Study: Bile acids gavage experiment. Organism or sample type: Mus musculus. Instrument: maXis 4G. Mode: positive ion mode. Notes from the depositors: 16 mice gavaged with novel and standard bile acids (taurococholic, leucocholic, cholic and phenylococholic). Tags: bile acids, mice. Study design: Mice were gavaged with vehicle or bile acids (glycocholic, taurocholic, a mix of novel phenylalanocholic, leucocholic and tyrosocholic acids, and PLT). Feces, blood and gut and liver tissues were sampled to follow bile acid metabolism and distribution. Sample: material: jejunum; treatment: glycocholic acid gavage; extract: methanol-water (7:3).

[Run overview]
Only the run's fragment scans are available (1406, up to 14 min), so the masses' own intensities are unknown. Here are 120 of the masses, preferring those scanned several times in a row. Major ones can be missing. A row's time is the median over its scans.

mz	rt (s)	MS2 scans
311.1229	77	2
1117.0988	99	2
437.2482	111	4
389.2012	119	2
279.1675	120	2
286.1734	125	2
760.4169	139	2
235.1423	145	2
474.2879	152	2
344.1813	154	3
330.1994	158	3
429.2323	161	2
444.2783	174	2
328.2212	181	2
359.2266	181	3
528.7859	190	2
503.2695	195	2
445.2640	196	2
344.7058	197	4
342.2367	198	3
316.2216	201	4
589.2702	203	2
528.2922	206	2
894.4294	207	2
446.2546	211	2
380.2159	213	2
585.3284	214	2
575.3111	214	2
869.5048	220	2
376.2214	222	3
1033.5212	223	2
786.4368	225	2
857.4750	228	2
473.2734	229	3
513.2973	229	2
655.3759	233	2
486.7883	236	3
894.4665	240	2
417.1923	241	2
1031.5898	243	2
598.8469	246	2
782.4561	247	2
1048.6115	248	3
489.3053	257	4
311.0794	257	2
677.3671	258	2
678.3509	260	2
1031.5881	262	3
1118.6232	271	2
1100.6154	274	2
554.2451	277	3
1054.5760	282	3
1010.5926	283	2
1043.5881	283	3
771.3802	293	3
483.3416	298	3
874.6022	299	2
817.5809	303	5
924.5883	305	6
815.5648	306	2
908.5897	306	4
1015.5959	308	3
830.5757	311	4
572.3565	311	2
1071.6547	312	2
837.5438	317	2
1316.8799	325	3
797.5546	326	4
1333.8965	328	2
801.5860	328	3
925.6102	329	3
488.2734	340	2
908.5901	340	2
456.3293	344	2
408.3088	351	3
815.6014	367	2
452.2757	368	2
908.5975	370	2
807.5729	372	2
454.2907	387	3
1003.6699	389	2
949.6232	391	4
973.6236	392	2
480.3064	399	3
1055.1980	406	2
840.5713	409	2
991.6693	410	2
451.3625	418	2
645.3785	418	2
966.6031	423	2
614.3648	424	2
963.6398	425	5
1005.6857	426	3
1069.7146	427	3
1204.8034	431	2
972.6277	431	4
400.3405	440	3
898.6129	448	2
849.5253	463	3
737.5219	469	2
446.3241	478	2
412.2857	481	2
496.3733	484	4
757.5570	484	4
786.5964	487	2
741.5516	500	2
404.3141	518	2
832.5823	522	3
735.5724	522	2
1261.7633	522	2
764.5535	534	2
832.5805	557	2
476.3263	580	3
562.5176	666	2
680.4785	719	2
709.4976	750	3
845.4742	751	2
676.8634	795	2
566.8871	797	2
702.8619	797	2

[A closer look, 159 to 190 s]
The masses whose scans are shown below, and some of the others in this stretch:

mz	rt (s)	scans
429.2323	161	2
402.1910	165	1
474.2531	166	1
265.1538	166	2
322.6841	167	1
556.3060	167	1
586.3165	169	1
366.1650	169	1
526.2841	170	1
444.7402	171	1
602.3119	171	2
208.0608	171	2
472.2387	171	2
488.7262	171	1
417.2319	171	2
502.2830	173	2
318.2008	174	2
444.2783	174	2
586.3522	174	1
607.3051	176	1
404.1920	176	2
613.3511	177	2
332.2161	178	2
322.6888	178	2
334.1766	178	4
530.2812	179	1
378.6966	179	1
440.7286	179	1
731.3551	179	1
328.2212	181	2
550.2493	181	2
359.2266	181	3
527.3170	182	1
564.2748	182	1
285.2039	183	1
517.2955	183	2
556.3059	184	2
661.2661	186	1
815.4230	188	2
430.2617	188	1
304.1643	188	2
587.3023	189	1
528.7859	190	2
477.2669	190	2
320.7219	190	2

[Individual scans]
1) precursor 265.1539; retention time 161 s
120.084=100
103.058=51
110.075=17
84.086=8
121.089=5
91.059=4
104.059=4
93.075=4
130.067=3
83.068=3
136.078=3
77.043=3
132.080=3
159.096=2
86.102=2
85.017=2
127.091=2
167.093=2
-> Ion formula C14H21N2O3+; adduct and structure open. This scan alone may not settle the call. Much of the strong signal is not assigned to this ion.

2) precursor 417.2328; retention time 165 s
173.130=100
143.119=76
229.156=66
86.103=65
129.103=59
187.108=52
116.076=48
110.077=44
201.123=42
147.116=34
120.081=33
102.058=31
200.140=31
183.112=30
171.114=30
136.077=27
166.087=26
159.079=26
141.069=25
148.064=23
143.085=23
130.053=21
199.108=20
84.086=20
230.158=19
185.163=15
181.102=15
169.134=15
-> Ion formula probably C18H33N4O7+.
Assigned peaks:
  120.081 C8H10N+
  129.103 C6H13N2O+
  130.053 C8H6N2+•
  136.077 C8H10NO+
  147.116 C11H15+
  148.064 C8H8N2O+•
  159.079 C9H9N3+•
  166.087 C9H12NO2+
  169.134 C9H17N2O+
  171.114 C8H15N2O2+
  181.102 C14H13+
  183.112 C9H15N2O2+
  187.108 C8H15N2O3+
  199.108 C9H15N2O3+
  200.140 C9H18N3O2+
  201.123 C9H17N2O3+
  229.156 C11H21N2O3+

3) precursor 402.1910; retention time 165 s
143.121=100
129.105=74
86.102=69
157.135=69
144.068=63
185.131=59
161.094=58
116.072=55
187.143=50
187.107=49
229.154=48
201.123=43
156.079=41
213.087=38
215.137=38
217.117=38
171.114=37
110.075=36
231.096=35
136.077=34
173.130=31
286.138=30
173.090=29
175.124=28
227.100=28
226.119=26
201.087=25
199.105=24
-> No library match. Formula: undetermined. Low-mass fragments fit 136.077 C8H10NO+.

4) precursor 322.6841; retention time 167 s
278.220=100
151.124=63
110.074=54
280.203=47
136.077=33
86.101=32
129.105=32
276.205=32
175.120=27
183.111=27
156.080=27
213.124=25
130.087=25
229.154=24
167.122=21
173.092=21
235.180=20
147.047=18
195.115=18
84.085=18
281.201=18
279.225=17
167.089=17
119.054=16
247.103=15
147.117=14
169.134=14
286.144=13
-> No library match. Formula: undetermined.

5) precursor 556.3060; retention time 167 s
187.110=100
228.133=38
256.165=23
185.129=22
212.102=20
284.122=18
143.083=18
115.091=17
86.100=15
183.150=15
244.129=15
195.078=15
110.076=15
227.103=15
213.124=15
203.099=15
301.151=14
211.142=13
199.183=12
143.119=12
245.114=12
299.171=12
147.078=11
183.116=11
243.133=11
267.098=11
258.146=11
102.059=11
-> Ion C24H42N7O8+, likely [M+H]+ of C24H41N7O8; structure open. This scan alone may not settle the call.
Assigned peaks:
  147.078 C5H11N2O3+
  183.116 C14H15+
  183.150 C10H19N2O+
  185.129 C9H17N2O2+
  187.110 C11H13N3+•
  211.142 C6H19N4O4+
  213.124 C10H17N2O3+
  228.133 C8H16N6O2+•
  244.129 C10H18N3O4+
  284.122 C7H18N5O7+
  301.151 C12H21N4O5+
Chance of each structure for C24H41N7O8 [M+H]+:
  CCC(C)C(NC(=O)C(N)CC(N)=O)C(=O)NC(C(=O)N1CCCC1C(=O)NC(CC(N)=O)C(=O)O)C(C)C (in silico): 9%
  CC(C)CC(NC(=O)C(N)CC(N)=O)C(=O)NC(C(=O)N1CCCC1C(=O)NC(CC(N)=O)C(=O)O)C(C)C (in silico): 3%
  CC(NC(=O)CN)C(=O)NC(C(=O)NC(C(=O)N1CCCC1C(=O)NC(CC(N)=O)C(=O)O)C(C)C)C(C)C: 3%
  none of these: 85%

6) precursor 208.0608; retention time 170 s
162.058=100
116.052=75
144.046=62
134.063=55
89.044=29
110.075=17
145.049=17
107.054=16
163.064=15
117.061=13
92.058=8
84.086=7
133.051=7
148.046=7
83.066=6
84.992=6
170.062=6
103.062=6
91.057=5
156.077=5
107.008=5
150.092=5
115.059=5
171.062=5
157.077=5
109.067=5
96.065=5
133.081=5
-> Ion formula probably C10H10NO4+. This ion alone may not settle the call. Much of the strong signal is not assigned to this ion.

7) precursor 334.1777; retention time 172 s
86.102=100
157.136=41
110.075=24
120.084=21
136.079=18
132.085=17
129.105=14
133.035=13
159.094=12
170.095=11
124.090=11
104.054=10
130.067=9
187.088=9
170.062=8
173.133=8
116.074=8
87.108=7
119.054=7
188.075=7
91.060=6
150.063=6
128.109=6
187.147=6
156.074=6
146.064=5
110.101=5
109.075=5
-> Ion formula probably C14H28N3O4S+. This scan alone may not settle the call. Much of the strong signal is not assigned to this ion.

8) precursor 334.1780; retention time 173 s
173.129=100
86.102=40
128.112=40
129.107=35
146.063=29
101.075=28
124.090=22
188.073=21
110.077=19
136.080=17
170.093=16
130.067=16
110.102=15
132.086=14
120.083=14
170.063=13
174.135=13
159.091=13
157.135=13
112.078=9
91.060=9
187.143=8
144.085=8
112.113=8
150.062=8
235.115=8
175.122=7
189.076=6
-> Ion formula probably C14H28N3O4S+. This scan alone may not settle the call.

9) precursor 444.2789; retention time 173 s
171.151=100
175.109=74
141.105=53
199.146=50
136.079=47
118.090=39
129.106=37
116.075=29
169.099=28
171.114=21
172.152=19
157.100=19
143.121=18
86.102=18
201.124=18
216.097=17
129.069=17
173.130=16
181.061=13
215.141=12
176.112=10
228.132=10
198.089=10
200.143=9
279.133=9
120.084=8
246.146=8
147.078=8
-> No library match. Formula: undetermined.

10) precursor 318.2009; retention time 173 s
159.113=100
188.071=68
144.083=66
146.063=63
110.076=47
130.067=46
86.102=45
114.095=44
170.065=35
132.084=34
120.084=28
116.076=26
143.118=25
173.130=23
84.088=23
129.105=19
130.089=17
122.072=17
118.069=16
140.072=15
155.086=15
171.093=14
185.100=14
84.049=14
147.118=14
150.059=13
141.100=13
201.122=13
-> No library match. Formula: undetermined. Low-mass fragments fit 155.086 C12H11+, 147.118 C11H15+.

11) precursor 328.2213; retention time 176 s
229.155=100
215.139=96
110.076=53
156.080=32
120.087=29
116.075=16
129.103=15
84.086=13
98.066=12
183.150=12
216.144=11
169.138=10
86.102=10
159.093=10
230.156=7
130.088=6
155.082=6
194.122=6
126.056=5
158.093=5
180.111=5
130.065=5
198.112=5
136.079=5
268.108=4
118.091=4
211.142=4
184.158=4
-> Ion C16H30N3O4+, likely [M+H]+ of C16H29N3O4; structure open.
Assigned peaks:
  129.103 C6H13N2O+
  130.065 C9H8N+
  155.082 C7H11N2O2+
  158.093 C6H12N3O2+
  183.150 C10H19N2O+
  215.139 C10H19N2O3+
  229.155 C11H21N2O3+

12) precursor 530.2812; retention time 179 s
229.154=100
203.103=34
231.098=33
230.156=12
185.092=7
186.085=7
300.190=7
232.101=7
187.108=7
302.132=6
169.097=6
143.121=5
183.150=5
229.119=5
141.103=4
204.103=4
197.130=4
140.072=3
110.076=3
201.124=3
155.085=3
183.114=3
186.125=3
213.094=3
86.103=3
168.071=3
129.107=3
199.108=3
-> Ion C23H40N5O9+, likely [M+H]+ of C23H39N5O9; structure open. Likely class: Polypeptides. This scan alone may not settle the call.
Assigned peaks:
  141.103 C7H13N2O+
  169.097 C8H13N2O2+
  183.150 C10H19N2O+
  185.092 C8H13N2O3+
  187.108 C8H15N2O3+
  203.103 C8H15N2O4+
  229.119 C10H17N2O4+
  229.154 C11H21N2O3+
  231.098 C9H15N2O5+
  300.190 C9H26N5O6+
  302.132 C7H20N5O8+

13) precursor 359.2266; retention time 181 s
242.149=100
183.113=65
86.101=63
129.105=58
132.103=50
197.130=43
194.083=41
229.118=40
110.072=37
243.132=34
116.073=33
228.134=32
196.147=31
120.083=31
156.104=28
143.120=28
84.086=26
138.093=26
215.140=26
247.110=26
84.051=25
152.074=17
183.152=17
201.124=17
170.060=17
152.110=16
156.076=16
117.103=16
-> Ion formula probably C16H31N4O5+. This scan alone may not settle the call.

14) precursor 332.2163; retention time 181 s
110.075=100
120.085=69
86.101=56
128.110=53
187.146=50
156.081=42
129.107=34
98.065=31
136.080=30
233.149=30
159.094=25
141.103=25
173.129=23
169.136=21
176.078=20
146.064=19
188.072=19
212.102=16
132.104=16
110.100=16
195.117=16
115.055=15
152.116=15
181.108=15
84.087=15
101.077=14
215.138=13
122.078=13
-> Ion formula probably C15H30N3O5+. This scan alone may not settle the call. Much of the strong signal is not assigned to this ion.

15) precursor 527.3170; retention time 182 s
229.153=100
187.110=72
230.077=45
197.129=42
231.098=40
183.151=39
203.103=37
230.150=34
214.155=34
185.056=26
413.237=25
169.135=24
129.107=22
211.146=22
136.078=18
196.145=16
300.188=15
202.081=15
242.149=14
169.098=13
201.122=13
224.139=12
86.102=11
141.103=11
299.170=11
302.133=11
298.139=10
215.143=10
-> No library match. Formula: undetermined. Low-mass fragments fit 169.135 C9H17N2O+, 141.103 C7H13N2O+.

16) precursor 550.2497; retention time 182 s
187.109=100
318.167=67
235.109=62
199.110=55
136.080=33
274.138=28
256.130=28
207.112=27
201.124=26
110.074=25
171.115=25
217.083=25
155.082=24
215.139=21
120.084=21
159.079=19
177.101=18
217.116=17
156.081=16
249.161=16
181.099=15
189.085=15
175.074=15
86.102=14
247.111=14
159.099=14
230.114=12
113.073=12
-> Ion C25H36N5O9+, likely [M+H]+ of C25H35N5O9; structure open. Likely class: Polypeptides. This scan alone may not settle the call.
Assigned peaks:
  155.082 C7H11N2O2+
  156.081 C11H10N+
  159.079 C9H9N3+•
  175.074 C9H9N3O+•
  187.109 C8H15N2O3+
  199.110 C12H13N3+•
  201.124 C9H17N2O3+
  215.139 C10H19N2O3+
  217.083 C8H13N2O5+
  230.114 C9H16N3O4+
  235.109 C12H15N2O3+
  249.161 C14H21N2O2+
  256.130 C11H18N3O4+
  274.138 C6H20N5O7+
  318.167 C13H24N3O6+
Chance of each structure for C25H35N5O9 [M+H]+:
  CC(NC(=O)C1CCCN1C(=O)C(NC(=O)C(Cc1ccccc1)NC(=O)C(N)CC(=O)O)C(C)O)C(=O)O (in silico): 19%
  none of these: 81%

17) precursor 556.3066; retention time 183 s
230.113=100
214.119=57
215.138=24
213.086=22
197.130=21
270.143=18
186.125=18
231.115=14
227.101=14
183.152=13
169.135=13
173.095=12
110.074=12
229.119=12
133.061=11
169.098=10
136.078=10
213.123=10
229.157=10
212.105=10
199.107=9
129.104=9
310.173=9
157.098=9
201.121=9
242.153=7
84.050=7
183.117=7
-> Ion C24H42N7O8+, likely [M+H]+ of C24H41N7O8; structure open.
Assigned peaks:
  133.061 C4H9N2O3+
  157.098 C7H13N2O2+
  169.098 C8H13N2O2+
  169.135 C9H17N2O+
  173.095 C10H11N3+•
  183.117 C14H15+
  186.125 C8H16N3O2+
  212.105 C9H14N3O3+
  213.123 C10H17N2O3+
  214.119 C9H16N3O3+
  229.119 C10H17N2O4+
  229.157 C11H21N2O3+
  230.113 C9H16N3O4+
  310.173 C10H24N5O6+

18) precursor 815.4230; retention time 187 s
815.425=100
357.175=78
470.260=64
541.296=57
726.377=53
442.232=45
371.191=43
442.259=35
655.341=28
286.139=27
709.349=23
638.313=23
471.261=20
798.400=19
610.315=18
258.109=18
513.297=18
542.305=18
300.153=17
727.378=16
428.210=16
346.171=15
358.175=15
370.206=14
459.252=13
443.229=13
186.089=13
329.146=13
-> Ion formula probably C34H59N10O13+.
Assigned peaks:
  186.089 C7H12N3O3+
  258.109 C10H16N3O5+
  709.349 C26H49N10O13+
  726.377 C31H52N9O11+
  798.400 C34H56N9O13+
  815.425 C34H59N10O13+ (precursor)

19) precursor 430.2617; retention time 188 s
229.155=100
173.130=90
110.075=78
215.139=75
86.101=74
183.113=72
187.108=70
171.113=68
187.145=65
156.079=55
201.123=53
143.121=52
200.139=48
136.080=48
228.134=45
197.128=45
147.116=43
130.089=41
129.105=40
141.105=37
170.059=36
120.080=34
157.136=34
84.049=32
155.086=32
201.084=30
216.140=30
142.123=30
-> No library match. Formula: undetermined. Low-mass fragments fit 155.086 C12H11+, 120.080 C8H10N+.

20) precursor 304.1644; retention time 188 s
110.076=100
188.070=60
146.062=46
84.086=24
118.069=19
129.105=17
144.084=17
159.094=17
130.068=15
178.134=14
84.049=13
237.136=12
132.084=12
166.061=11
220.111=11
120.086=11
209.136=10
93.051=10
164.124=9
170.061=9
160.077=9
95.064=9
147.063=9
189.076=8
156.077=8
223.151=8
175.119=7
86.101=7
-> Ion formula probably C16H22N3O3+. Much of the strong signal is not assigned to this ion.

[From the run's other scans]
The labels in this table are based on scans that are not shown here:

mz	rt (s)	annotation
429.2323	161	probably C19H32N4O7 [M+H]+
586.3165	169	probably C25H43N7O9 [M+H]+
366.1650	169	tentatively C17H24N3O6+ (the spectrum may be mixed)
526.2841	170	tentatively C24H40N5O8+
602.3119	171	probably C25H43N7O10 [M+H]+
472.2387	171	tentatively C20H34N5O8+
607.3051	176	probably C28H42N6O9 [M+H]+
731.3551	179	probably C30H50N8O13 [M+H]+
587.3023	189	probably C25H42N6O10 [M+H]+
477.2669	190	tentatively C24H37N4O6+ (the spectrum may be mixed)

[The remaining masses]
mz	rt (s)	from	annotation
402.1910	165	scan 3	unlabelled
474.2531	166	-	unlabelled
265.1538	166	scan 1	probably C14H21N2O3+ (the spectrum may be mixed)
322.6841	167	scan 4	unlabelled
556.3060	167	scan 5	probably C24H41N7O8 [M+H]+
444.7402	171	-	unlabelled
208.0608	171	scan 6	tentatively C10H10NO4+ (the spectrum may be mixed)
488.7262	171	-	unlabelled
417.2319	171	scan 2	tentatively C18H33N4O7+
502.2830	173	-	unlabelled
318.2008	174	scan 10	unlabelled
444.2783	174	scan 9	unlabelled
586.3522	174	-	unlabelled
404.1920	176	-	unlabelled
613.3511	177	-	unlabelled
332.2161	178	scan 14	tentatively C15H30N3O5+ (the spectrum may be mixed)
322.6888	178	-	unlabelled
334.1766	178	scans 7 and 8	tentatively C14H28N3O4S+ (the spectrum may be mixed)
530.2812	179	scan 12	probably C23H39N5O9 [M+H]+
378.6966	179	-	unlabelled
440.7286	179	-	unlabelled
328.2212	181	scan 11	probably C16H29N3O4 [M+H]+
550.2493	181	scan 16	probably C25H35N5O9 [M+H]+
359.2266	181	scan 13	tentatively C16H31N4O5+
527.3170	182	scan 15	unlabelled
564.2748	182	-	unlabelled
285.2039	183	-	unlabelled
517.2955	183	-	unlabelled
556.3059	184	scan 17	probably C24H41N7O8 [M+H]+
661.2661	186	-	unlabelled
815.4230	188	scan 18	tentatively C34H59N10O13+
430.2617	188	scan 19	unlabelled
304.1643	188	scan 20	tentatively C16H22N3O3+ (the spectrum may be mixed)
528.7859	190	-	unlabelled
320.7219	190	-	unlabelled